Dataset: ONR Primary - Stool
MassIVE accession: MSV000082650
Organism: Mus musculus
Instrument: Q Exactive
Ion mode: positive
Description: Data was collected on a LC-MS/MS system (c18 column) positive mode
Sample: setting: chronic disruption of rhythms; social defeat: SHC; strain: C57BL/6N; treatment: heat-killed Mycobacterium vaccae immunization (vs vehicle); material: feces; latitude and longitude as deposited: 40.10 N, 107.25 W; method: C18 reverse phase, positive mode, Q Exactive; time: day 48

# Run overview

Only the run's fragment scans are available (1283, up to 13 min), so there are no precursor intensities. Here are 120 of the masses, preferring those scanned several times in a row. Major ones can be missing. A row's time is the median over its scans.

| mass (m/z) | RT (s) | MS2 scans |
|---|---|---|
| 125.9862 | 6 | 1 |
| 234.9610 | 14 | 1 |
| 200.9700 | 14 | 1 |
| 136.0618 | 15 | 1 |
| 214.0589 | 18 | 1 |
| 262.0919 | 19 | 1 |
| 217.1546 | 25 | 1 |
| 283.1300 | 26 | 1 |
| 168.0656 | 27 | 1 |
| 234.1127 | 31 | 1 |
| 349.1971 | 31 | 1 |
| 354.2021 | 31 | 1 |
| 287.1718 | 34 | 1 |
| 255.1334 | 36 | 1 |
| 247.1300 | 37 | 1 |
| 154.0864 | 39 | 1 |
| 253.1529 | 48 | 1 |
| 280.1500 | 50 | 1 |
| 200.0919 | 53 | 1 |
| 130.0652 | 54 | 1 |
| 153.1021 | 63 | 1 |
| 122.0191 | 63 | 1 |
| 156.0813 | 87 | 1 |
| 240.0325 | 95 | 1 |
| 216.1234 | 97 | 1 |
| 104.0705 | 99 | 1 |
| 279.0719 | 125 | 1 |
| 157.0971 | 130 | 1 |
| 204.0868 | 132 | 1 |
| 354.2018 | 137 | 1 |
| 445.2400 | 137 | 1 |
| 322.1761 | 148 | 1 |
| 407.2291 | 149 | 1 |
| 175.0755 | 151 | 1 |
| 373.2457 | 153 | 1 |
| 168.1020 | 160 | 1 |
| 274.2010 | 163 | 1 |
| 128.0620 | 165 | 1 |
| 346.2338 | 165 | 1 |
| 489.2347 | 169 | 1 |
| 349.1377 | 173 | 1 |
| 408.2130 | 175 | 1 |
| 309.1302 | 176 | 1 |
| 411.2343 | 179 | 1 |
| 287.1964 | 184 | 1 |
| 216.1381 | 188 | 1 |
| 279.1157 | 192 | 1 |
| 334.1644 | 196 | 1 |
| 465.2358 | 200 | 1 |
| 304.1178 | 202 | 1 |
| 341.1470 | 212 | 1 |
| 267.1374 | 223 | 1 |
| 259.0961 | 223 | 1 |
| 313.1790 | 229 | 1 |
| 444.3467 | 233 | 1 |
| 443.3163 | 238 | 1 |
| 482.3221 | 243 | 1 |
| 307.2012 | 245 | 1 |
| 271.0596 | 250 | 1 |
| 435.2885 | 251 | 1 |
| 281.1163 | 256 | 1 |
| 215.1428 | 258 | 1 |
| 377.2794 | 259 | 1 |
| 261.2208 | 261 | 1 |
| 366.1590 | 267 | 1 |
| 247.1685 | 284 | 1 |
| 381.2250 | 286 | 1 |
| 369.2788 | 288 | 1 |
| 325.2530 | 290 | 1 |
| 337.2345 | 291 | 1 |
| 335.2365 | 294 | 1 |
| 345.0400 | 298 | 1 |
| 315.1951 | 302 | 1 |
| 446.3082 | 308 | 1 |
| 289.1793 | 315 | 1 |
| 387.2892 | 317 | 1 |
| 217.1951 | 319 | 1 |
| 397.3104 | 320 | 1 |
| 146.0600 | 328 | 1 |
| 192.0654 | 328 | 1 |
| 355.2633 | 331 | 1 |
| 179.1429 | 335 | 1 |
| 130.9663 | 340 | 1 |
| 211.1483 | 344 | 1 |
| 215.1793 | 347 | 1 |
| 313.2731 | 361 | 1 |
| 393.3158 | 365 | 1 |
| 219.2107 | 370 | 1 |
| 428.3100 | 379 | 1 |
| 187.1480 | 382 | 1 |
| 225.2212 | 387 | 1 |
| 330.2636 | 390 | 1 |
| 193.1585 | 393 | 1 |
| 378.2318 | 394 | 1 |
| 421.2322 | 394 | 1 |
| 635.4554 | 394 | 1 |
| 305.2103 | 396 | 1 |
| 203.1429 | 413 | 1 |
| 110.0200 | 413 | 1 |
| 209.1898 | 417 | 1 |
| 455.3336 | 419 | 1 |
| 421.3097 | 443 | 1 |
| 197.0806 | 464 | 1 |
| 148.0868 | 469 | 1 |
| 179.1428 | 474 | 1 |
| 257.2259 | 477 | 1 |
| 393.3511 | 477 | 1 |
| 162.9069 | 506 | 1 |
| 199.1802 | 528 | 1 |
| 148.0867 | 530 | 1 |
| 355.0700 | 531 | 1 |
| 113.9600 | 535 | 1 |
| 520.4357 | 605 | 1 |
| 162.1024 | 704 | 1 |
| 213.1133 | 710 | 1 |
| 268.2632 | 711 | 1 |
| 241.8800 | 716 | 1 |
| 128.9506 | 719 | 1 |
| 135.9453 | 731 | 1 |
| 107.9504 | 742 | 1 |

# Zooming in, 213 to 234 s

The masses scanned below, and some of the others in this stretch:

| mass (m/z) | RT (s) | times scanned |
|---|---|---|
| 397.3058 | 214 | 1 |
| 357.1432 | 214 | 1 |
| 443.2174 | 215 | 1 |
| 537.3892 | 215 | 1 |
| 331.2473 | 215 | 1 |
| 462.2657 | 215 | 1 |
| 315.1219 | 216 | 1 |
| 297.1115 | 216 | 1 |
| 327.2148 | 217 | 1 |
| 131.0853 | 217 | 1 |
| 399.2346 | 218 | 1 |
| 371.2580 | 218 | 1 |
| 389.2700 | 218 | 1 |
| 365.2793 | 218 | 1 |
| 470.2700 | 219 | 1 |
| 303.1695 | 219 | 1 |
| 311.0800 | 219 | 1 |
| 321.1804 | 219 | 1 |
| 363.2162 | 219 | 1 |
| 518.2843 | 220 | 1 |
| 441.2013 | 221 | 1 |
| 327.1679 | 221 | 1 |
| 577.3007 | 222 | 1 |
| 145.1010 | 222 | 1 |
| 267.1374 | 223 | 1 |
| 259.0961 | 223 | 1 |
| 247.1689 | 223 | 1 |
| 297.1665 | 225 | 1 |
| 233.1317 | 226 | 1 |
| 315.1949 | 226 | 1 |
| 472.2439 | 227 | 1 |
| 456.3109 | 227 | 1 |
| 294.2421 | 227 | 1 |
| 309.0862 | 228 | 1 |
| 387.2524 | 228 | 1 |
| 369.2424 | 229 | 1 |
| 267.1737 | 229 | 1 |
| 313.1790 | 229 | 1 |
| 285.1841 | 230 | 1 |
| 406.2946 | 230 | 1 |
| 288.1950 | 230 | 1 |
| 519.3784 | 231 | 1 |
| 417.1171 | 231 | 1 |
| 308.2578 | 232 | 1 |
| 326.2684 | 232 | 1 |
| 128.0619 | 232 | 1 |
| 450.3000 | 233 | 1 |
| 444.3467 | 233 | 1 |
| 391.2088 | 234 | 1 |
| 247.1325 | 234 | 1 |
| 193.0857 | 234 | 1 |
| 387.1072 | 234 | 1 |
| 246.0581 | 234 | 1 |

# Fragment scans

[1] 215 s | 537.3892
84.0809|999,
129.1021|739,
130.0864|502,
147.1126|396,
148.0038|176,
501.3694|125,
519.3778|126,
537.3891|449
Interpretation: Likely formula C30H52N2O6 ([M+H]+, ion C30H53N2O6+). Likely class: Steroids and steroid derivatives.
Possible structures for C30H52N2O6 [M+H]+ (probability):
- Lys-bMCA, CC(CCC(=O)NC(CCCCN)C(=O)O)C1CCC2C3C(O)C(O)C4CC(O)CCC4(C)C3CCC12C (in silico), p=0.07
- Lys-CA, CC(CCC(=O)NC(CCCCN)C(=O)O)C1CCC2C3C(O)CC4CC(O)CCC4(C)C3CC(O)C12C, p=0.05
- not listed, p=0.88
Peak formulas, by exact mass:
- 537.3891 = C30H53N2O6+ (precursor)
- 519.3778 = C30H51N2O5+ (H2O lost)
- 501.3694 = C30H49N2O4+ (2 H2O lost)
- 147.1126 = C6H15N2O2+
- 130.0864 = C6H12NO2+
- 129.1021 = C6H13N2O+
- 84.0809 = C5H10N+

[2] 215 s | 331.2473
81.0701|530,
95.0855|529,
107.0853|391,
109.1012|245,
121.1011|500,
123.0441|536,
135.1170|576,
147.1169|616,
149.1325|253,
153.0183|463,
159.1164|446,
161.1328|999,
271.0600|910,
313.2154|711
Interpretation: Ion formula probably C18H35O5+.
Peak formulas, by exact mass:
- 161.1328 = C12H17+
- 159.1164 = C12H15+
- 149.1325 = C11H17+
- 147.1169 = C11H15+
- 135.1170 = C10H15+
- 123.0441 = C7H7O2+
- 121.1011 = C9H13+
- 109.1012 = C8H13+
- 107.0853 = C8H11+
- 95.0855 = C7H11+
- 81.0701 = C6H9+

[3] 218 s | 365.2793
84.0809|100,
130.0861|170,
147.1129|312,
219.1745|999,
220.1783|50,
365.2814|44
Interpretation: Likely formula C21H36N2O3 ([M+H]+, ion C21H37N2O3+).
Possible structures for C21H36N2O3 [M+H]+ (probability):
- CC(C)(C)c1cc(CNCCCCC(N)C(=O)O)cc(C(C)(C)C)c1O (in silico), p=0.20
- not listed, p=0.80
Peak formulas, by exact mass:
- 365.2814 = C21H37N2O3+ (precursor)
- 219.1745 = C15H23O+ (C6H14N2O2 lost)
- 147.1129 = C6H15N2O2+
- 130.0861 = C6H12NO2+
- 84.0809 = C5H10N+

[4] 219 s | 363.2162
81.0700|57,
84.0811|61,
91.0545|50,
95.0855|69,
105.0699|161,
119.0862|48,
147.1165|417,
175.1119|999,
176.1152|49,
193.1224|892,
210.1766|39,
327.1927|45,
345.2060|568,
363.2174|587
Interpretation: The ion is C21H31O5+.
Possible structures for C21H30O5 [M+H]+ (probability):
- Poststerone, CC(=O)C1CCC2(O)C3=CC(=O)C4CC(O)C(O)CC4(C)C3CCC12C, p=0.12
- Chaetopenoid D, CCC(C=CC=CC(=O)OC1C=CC2=CC(O)C(O)CC2(C)C1C)CO, p=0.11
- not listed, p=0.77
Peak formulas, by exact mass:
- 363.2174 = C21H31O5+ (precursor)
- 345.2060 = C21H29O4+ (H2O lost)
- 193.1224 = C12H17O2+ (C9H14O3 lost)
- 175.1119 = C12H15O+ (C9H16O4 lost)
- 147.1165 = C11H15+
- 119.0862 = C9H11+
- 105.0699 = C8H9+
- 95.0855 = C7H11+
- 91.0545 = C7H7+
- 81.0700 = C6H9+

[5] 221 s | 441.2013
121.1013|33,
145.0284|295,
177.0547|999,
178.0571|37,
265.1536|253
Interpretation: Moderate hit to Diferuloyl putrescine, COc1cc(C=CC(=O)NCCCCNC(=O)C=Cc2ccc(O)c(OC)c2)ccc1O; C24H28N2O6 as [M+H]+. The formula is firmer than the structure. Belongs to Phenols.
Peak formulas, by exact mass:
- 177.0547 = C10H9O3+
- 145.0284 = C9H5O2+

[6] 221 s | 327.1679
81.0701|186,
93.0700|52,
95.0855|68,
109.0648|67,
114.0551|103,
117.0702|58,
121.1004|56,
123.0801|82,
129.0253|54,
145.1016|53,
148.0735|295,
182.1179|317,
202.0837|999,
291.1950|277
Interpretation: Ion formula probably C17H24N2NaO3+. A better scan would help confirm this.
Peak formulas, by exact mass:
- 202.0837 = C10H13NNaO2+ (C7H11NO lost)
- 182.1179 = C10H16NO2+ (C7H8NNaO lost)
- 148.0735 = C7H11NNaO+ (C10H13NO2 lost)
- 145.1016 = C11H13+ (C6H11N2NaO3 lost)
- 123.0801 = C8H11O+
- 121.1004 = C9H13+
- 117.0702 = C9H9+
- 114.0551 = C5H8NO2+
- 109.0648 = C7H9O+
- 95.0855 = C7H11+
- 93.0700 = C7H9+
- 81.0701 = C6H9+

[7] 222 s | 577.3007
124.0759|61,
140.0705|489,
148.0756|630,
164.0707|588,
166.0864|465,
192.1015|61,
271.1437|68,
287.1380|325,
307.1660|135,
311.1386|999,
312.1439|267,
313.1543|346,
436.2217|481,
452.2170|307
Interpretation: Ion formula probably C32H41N4O6+.
Peak formulas, by exact mass:
- 452.2170 = C25H30N3O5+ (C7H11NO lost)
- 436.2217 = C25H30N3O4+ (C7H11NO2 lost)
- 313.1543 = C18H21N2O3+
- 311.1386 = C18H19N2O3+
- 307.1660 = C16H23N2O4+
- 287.1380 = C16H19N2O3+
- 271.1437 = C16H19N2O2+
- 192.1015 = C11H14NO2+
- 166.0864 = C9H12NO2+
- 164.0707 = C9H10NO2+
- 148.0756 = C9H10NO+
- 140.0705 = C7H10NO2+
- 124.0759 = C7H10NO+

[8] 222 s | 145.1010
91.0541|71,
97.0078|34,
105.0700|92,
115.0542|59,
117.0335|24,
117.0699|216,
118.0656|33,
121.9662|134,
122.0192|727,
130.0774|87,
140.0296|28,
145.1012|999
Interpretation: The ion is C11H13+.

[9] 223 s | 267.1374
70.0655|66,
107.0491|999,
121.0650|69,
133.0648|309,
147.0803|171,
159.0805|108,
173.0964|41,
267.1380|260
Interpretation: The ion is C18H19O2+.
Peak formulas, by exact mass:
- 267.1380 = C18H19O2+ (precursor)
- 173.0964 = C12H13O+ (C6H6O lost)
- 159.0805 = C11H11O+ (C7H8O lost)
- 147.0803 = C10H11O+ (C8H8O lost)
- 133.0648 = C9H9O+ (C9H10O lost)
- 121.0650 = C8H9O+ (C10H10O lost)
- 107.0491 = C7H7O+ (C11H12O lost)

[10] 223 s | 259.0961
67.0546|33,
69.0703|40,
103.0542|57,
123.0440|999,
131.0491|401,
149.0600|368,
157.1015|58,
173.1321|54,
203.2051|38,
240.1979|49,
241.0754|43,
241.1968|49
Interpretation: The ion is C15H15O4+.
Peak formulas, by exact mass:
- 157.1015 = C12H13+ (C3H2O4 lost)
- 149.0600 = C9H9O2+ (C6H6O2 lost)
- 131.0491 = C9H7O+ (C6H8O3 lost)
- 123.0440 = C7H7O2+ (C8H8O2 lost)
- 103.0542 = C8H7+ (C7H8O4 lost)
- 69.0703 = C5H9+ (C10H6O4 lost)

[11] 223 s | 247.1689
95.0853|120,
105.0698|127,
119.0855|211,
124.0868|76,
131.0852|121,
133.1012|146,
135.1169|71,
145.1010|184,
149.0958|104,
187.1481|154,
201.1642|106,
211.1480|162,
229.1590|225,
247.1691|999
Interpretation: Losses from the precursor: H2O to 229.1590, 2 H2O to 211.1480, CH2O2 to 201.1642, C2H4O2 to 187.1481. Low-mass fragments fit 149.0958 C10H13O+, 145.1010 C11H13+, 135.1169 C10H15+, 133.1012 C10H13+, 131.0852 C10H11+, 119.0855 C9H11+, 105.0698 C8H9+, 95.0853 C7H11+. Formula: undetermined. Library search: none.

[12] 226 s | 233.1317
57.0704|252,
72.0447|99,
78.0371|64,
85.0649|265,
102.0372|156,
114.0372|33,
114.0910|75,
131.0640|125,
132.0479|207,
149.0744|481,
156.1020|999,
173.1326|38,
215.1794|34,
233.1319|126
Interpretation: Likely formula C10H20N2O2S ([M+H]+, ion C10H21N2O2S+). Likely class: Carboxylic acids and derivatives.
Possible structures for C10H20N2O2S [M+H]+ (probability):
- CCC(C)C(=O)NCCC(=O)NCCS (in silico), p=0.15
- not listed, p=0.85
Peak formulas, by exact mass:
- 233.1319 = C10H21N2O2S+ (precursor)
- 156.1020 = C8H14NO2+ (C2H7NS lost)
- 149.0744 = C5H13N2OS+ (C5H8O lost)
- 132.0479 = C5H10NOS+ (C5H11NO lost)
- 131.0640 = C5H11N2S+ (C5H10O2 lost)
- 114.0910 = C6H12NO+ (C4H9NOS lost)
- 102.0372 = C4H8NS+ (C6H13NO2 lost)
- 85.0649 = C5H9O+ (C5H12N2OS lost)
- 78.0371 = C2H8NS+ (C8H13NO2 lost)
- 72.0447 = C3H6NO+ (C7H15NOS lost)
- 57.0704 = C4H9+ (C6H12N2O2S lost)

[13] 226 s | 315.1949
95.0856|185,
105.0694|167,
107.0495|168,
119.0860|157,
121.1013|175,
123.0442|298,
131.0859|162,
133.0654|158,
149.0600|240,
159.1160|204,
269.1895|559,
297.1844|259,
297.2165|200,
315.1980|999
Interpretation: The ion is C20H27O3+.
Peak formulas, by exact mass:
- 315.1980 = C20H27O3+ (precursor)
- 297.1844 = C20H25O2+ (H2O lost)
- 269.1895 = C19H25O+ (CH2O2 lost)
- 159.1160 = C12H15+ (C8H12O3 lost)
- 149.0600 = C9H9O2+ (C11H18O lost)
- 133.0654 = C9H9O+ (C11H18O2 lost)
- 131.0859 = C10H11+ (C10H16O3 lost)
- 123.0442 = C7H7O2+ (C13H20O lost)
- 121.1013 = C9H13+ (C11H14O3 lost)
- 119.0860 = C9H11+ (C11H16O3 lost)
- 107.0495 = C7H7O+
- 105.0694 = C8H9+
- 95.0856 = C7H11+

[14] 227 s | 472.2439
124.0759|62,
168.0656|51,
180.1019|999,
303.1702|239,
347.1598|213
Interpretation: Low-mass fragments fit 168.0656 C8H10NO3+, 124.0759 C7H10NO+. Formula candidates: C25H34N3O6+, score 0.49. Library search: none.

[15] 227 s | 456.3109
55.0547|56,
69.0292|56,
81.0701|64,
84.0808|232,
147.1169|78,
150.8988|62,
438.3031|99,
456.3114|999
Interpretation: Ion formula probably C28H42NO4+. A better scan would help confirm this.
Possible structures for C28H41NO4 [M+H]+ (probability):
- CC=C(C)C=C(C)C(O)C(C)C=C(C)C=CCC(C)=CCc1[nH]c(OC)c(OC)c(=O)c1C, p=0.14
- not listed, p=0.86
Peak formulas, by exact mass:
- 456.3114 = C28H42NO4+ (precursor)
- 147.1169 = C11H15+
- 84.0808 = C5H10N+
- 81.0701 = C6H9+
- 55.0547 = C4H7+

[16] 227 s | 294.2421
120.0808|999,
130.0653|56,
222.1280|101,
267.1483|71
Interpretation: Ion formula probably C18H32NO2+. Another ion of the same compound would help confirm this.
Peak formulas, by exact mass:
- 130.0653 = C9H8N+
- 120.0808 = C8H10N+ (C10H22O2 lost)

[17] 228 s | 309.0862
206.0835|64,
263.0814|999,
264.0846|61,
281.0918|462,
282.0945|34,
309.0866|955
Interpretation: [M+H]+ of C17H12N2O4, probably Flazin, O=C(O)c1cc2c([nH]c3ccccc32)c(-c2ccc(CO)o2)n1.
Possible structures for C17H12N2O4 [M+H]+ (probability):
- Flazin, O=C(O)c1cc2c([nH]c3ccccc32)c(-c2ccc(CO)o2)n1, p=0.76
- not listed, p=0.24
Peak formulas, by exact mass:
- 309.0866 = C17H13N2O4+ (precursor)
- 281.0918 = C16H13N2O3+ (CO lost)
- 263.0814 = C16H11N2O2+ (CH2O2 lost)

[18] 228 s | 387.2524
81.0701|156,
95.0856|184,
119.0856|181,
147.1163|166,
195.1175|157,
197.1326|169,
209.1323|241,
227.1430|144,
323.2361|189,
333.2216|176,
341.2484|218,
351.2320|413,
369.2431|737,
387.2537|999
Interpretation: The ion is C24H35O4+. Likely class: Steroids and steroid derivatives.
Peak formulas, by exact mass:
- 387.2537 = C24H35O4+ (precursor)
- 369.2431 = C24H33O3+ (H2O lost)
- 351.2320 = C24H31O2+ (2 H2O lost)
- 341.2484 = C23H33O2+ (CH2O2 lost)
- 333.2216 = C24H29O+ (3 H2O lost)
- 323.2361 = C23H31O+ (CH2O2 + H2O lost)
- 227.1430 = C16H19O+ (C8H16O3 lost)
- 209.1323 = C16H17+ (C8H18O4 lost)
- 197.1326 = C15H17+ (C9H18O4 lost)
- 195.1175 = C15H15+ (C9H20O4 lost)
- 147.1163 = C11H15+
- 119.0856 = C9H11+
- 95.0856 = C7H11+
- 81.0701 = C6H9+

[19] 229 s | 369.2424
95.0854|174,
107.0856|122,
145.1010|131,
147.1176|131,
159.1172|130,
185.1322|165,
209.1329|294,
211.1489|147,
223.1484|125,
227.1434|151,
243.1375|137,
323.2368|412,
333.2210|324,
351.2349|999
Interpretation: Losses from the precursor: 2 H2O to 333.2210, CH2O2 to 323.2368. Low-mass fragments fit 159.1172 C12H15+, 145.1010 C11H13+, 107.0856 C8H11+, 95.0854 C7H11+. Formula: undetermined. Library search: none.

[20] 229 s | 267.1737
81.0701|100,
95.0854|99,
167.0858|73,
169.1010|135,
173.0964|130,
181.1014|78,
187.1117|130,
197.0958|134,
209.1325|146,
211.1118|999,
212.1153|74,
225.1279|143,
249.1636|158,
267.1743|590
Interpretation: The ion is C19H23O+.
Peak formulas, by exact mass:
- 267.1743 = C19H23O+ (precursor)
- 249.1636 = C19H21+ (H2O lost)
- 225.1279 = C16H17O+ (C3H6 lost)
- 211.1118 = C15H15O+ (C4H8 lost)
- 209.1325 = C16H17+ (C3H6O lost)
- 197.0958 = C14H13O+ (C5H10 lost)
- 187.1117 = C13H15O+ (C6H8 lost)
- 181.1014 = C14H13+ (C5H10O lost)
- 173.0964 = C12H13O+ (C7H10 lost)
- 169.1010 = C13H13+ (C6H10O lost)
- 167.0858 = C13H11+ (C6H12O lost)
- 95.0854 = C7H11+ (C12H12O lost)
- 81.0701 = C6H9+ (C13H14O lost)

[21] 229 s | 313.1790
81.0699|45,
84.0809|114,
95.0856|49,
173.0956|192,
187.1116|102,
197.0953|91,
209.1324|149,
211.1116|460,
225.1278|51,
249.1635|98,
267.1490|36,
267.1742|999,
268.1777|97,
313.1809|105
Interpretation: Level 4: C20H25O3+.
Peak formulas, by exact mass:
- 313.1809 = C20H25O3+ (precursor)
- 267.1742 = C19H23O+ (CH2O2 lost)
- 249.1635 = C19H21+ (CH2O2 + H2O lost)
- 225.1278 = C16H17O+ (C4H8O2 lost)
- 211.1116 = C15H15O+ (C5H10O2 lost)
- 209.1324 = C16H17+ (C4H8O3 lost)
- 197.0953 = C14H13O+ (C6H12O2 lost)
- 187.1116 = C13H15O+ (C7H10O2 lost)
- 173.0956 = C12H13O+ (C8H12O2 lost)
- 95.0856 = C7H11+
- 81.0699 = C6H9+

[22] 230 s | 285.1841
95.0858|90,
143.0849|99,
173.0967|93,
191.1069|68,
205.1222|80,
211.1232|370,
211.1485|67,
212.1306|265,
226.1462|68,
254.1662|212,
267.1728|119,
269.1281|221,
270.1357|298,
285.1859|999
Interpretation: Probably not a sample metabolite as such: calcium adduct ion, CaC13H29N2O2+.

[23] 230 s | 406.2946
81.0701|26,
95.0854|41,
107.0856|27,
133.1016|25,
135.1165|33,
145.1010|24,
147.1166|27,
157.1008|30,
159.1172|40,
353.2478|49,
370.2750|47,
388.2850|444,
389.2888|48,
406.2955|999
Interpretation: Level 3: related to the [M+H]+ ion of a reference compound, COC(=O)CCC(C)C1CCC2C3CC(=O)C4CC(O)CCC4(C)C3CCC12C, with +N -CH (+0.9952 Da). Formula C24H39NO4, [M+H]+. The scaffold is a hypothesis.
Peak formulas, by exact mass:
- 406.2955 = C24H40NO4+ (precursor)
- 388.2850 = C24H38NO3+ (H2O lost)
- 370.2750 = C24H36NO2+ (2 H2O lost)
- 159.1172 = C12H15+
- 157.1008 = C12H13+
- 147.1166 = C11H15+
- 145.1010 = C11H13+
- 135.1165 = C10H15+
- 133.1016 = C10H13+
- 107.0856 = C8H11+
- 95.0854 = C7H11+
- 81.0701 = C6H9+

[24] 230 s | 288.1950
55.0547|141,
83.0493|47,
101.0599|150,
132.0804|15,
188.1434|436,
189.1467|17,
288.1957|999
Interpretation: Ion formula probably C18H26NO2+. Another ion of the same compound would help confirm this.
Peak formulas, by exact mass:
- 288.1957 = C18H26NO2+ (precursor)
- 188.1434 = C13H18N+ (C5H8O2 lost)
- 101.0599 = C5H9O2+ (C13H17N lost)
- 83.0493 = C5H7O+
- 55.0547 = C4H7+

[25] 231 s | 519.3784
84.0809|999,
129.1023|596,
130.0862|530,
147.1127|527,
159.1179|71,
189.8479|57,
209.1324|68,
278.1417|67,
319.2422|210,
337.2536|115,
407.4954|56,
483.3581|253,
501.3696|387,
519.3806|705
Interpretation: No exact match. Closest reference: Lys-bMCA, CC(CCC(=O)NC(CCCCN)C(=O)O)C1CCC2C3C(O)C(O)C4CC(O)CCC4(C)C3CCC12C ([M+H]+ 537.3898), shifted by -18.0106 (-H2O). That gives C30H51N2O5+. Probably water lost: an anhydro form, or an in-source dehydration ion of the same compound; the site is not known. The scaffold is a hypothesis.
Peak formulas, by exact mass:
- 519.3806 = C30H51N2O5+ (precursor)
- 501.3696 = C30H49N2O4+ (H2O lost)
- 483.3581 = C30H47N2O3+ (2 H2O lost)
- 147.1127 = C6H15N2O2+
- 130.0862 = C6H12NO2+
- 129.1023 = C6H13N2O+
- 84.0809 = C5H10N+

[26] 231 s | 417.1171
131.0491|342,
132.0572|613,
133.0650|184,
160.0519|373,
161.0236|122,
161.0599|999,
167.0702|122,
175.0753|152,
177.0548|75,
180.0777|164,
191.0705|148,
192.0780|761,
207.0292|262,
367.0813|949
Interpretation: Level 3: related to the [M+H]+ ion of Cleomiscosin A, COc1cc(C2Oc3c(OC)cc4ccc(=O)oc4c3OC2CO)ccc1O, with +CH2O (+30.0106 Da). That gives C21H20O9 ([M+H]+). The link is tentative.
Peak formulas, by exact mass:
- 367.0813 = C20H15O7+
- 207.0292 = C10H7O5+
- 192.0780 = C11H12O3+•
- 191.0705 = C11H11O3+
- 180.0777 = C10H12O3+•
- 177.0548 = C10H9O3+
- 175.0753 = C11H11O2+
- 167.0702 = C9H11O3+
- 161.0599 = C10H9O2+
- 161.0236 = C9H5O3+
- 160.0519 = C10H8O2+•
- 133.0650 = C9H9O+
- 132.0572 = C9H8O+•
- 131.0491 = C9H7O+

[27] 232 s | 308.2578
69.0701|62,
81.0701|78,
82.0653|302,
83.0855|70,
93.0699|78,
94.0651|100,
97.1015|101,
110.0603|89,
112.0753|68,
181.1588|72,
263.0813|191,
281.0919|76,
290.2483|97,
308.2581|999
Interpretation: The ion is C19H34NO2+. A better scan would help confirm this.
Possible structures for C19H33NO2 [M+H]+ (probability):
- CCC=C(C)C(O)CC(C)C=C1CN2CCCC2C(C)(O)C1, p=0.13
- 3-methyl-4-tridecyl-1H-pyrrole-2-carboxylic acid, CCCCCCCCCCCCCc1c[nH]c(C(=O)O)c1C, p=0.07
- COC(C(C)C(C)C(O)C1=CCC(C)C=C1)C1CCCN1C, p=0.06
- not listed, p=0.74
Peak formulas, by exact mass:
- 308.2581 = C19H34NO2+ (precursor)
- 290.2483 = C19H32NO+ (H2O lost)
- 181.1588 = C12H21O+ (C7H13NO lost)
- 112.0753 = C6H10NO+ (C13H24O lost)
- 110.0603 = C6H8NO+ (C13H26O lost)
- 97.1015 = C7H13+
- 94.0651 = C6H8N+
- 93.0699 = C7H9+
- 83.0855 = C6H11+
- 82.0653 = C5H8N+
- 81.0701 = C6H9+
- 69.0701 = C5H9+

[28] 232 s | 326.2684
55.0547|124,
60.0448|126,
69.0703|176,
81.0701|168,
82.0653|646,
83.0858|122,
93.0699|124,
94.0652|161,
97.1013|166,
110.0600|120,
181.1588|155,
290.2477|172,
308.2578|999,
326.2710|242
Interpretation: Tentatively the lipid SPB 19:3;O3 (C19H35NO3, [M+H]+).
Peak formulas, by exact mass:
- 326.2710 = C19H36NO3+ (precursor)
- 308.2578 = C19H34NO2+ (H2O lost)
- 290.2477 = C19H32NO+ (2 H2O lost)
- 181.1588 = C12H21O+ (C7H15NO2 lost)
- 110.0600 = C6H8NO+
- 97.1013 = C7H13+
- 94.0652 = C6H8N+
- 93.0699 = C7H9+
- 83.0858 = C6H11+
- 82.0653 = C5H8N+
- 81.0701 = C6H9+
- 69.0703 = C5H9+
- 60.0448 = C2H6NO+
- 55.0547 = C4H7+

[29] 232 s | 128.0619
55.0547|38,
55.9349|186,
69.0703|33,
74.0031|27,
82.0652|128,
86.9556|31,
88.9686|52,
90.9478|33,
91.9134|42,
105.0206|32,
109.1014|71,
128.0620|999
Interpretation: Likely inorganic or metal-containing ion. A better scan would help confirm this.

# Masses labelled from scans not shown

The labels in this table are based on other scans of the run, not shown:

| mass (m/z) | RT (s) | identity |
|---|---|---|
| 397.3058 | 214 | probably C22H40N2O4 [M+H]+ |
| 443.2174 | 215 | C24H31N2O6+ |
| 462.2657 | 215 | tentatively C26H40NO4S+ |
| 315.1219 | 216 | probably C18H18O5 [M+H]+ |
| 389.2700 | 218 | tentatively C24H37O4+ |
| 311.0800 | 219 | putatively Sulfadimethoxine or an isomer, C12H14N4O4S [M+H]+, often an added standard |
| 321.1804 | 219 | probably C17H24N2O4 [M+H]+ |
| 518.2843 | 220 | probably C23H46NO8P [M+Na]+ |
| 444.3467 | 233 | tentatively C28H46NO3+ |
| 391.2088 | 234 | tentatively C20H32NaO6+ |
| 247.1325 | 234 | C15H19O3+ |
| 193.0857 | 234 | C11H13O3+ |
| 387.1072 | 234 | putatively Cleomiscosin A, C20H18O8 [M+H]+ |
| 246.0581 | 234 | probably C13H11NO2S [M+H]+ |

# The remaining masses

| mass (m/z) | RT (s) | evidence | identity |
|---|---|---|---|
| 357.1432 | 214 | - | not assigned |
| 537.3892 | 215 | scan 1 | probably C30H52N2O6 [M+H]+ |
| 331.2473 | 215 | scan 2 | tentatively C18H35O5+ |
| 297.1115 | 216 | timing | probably [M+H-H2O]+ of the molecule that gives 315.1219 (C18H18O5) |
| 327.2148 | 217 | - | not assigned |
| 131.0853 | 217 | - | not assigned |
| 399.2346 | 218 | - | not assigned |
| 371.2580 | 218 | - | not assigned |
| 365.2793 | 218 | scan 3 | probably C21H36N2O3 [M+H]+ |
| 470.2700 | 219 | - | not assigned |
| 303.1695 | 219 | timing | probably [M+H-H2O]+ of the molecule that gives 321.1804 (C17H24N2O4) |
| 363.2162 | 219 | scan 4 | C21H31O5+ |
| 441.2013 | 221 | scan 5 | tentatively Diferuloyl putrescine or an isomer, C24H28N2O6 [M+H]+ |
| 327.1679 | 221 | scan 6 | tentatively C17H24N2NaO3+ |
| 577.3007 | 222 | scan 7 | tentatively C32H41N4O6+ |
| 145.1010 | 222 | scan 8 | probably C11H13+ |
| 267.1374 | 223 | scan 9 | C18H19O2+ |
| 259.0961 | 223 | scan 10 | C15H15O4+ |
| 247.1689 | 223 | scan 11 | not assigned |
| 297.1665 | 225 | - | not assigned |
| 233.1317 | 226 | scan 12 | probably C10H20N2O2S [M+H]+ |
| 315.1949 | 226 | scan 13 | C20H27O3+ |
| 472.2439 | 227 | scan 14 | not assigned |
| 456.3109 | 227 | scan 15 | tentatively C28H42NO4+ |
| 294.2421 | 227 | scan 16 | tentatively C18H32NO2+ |
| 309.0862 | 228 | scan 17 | likely Flazin, C17H12N2O4 [M+H]+ |
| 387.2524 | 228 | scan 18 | C24H35O4+ |
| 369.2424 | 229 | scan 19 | not assigned |
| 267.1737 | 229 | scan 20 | C19H23O+ |
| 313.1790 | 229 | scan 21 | C20H25O3+ |
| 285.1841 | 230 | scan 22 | probably a calcium adduct ion |
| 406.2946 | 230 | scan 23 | probably C24H39NO4 [M+H]+ |
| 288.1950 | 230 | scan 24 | tentatively C18H26NO2+ |
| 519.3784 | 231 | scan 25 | C30H51N2O5+ |
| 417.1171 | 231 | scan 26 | probably C21H20O9 [M+H]+ |
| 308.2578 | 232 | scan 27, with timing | probably [M+H-H2O]+ of the molecule that gives 326.2684 (tentatively SPB 19:3;O3) |
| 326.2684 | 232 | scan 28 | tentatively SPB 19:3;O3, C19H35NO3 [M+H]+ |
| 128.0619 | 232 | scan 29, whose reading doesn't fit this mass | not assigned |
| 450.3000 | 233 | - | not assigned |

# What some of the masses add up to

- At 216 s, 2 masses probably come from one molecule, C18H18O5: 315.1219 [M+H]+ and 297.1115 [M+H-H2O]+.
- At 219 s, 2 masses probably come from one molecule, C17H24N2O4: 321.1804 [M+H]+ and 303.1695 [M+H-H2O]+.
- At 232 s, 2 masses probably come from one molecule, tentatively SPB 19:3;O3 (C19H35NO3): 326.2684 [M+H]+ and 308.2578 [M+H-H2O]+.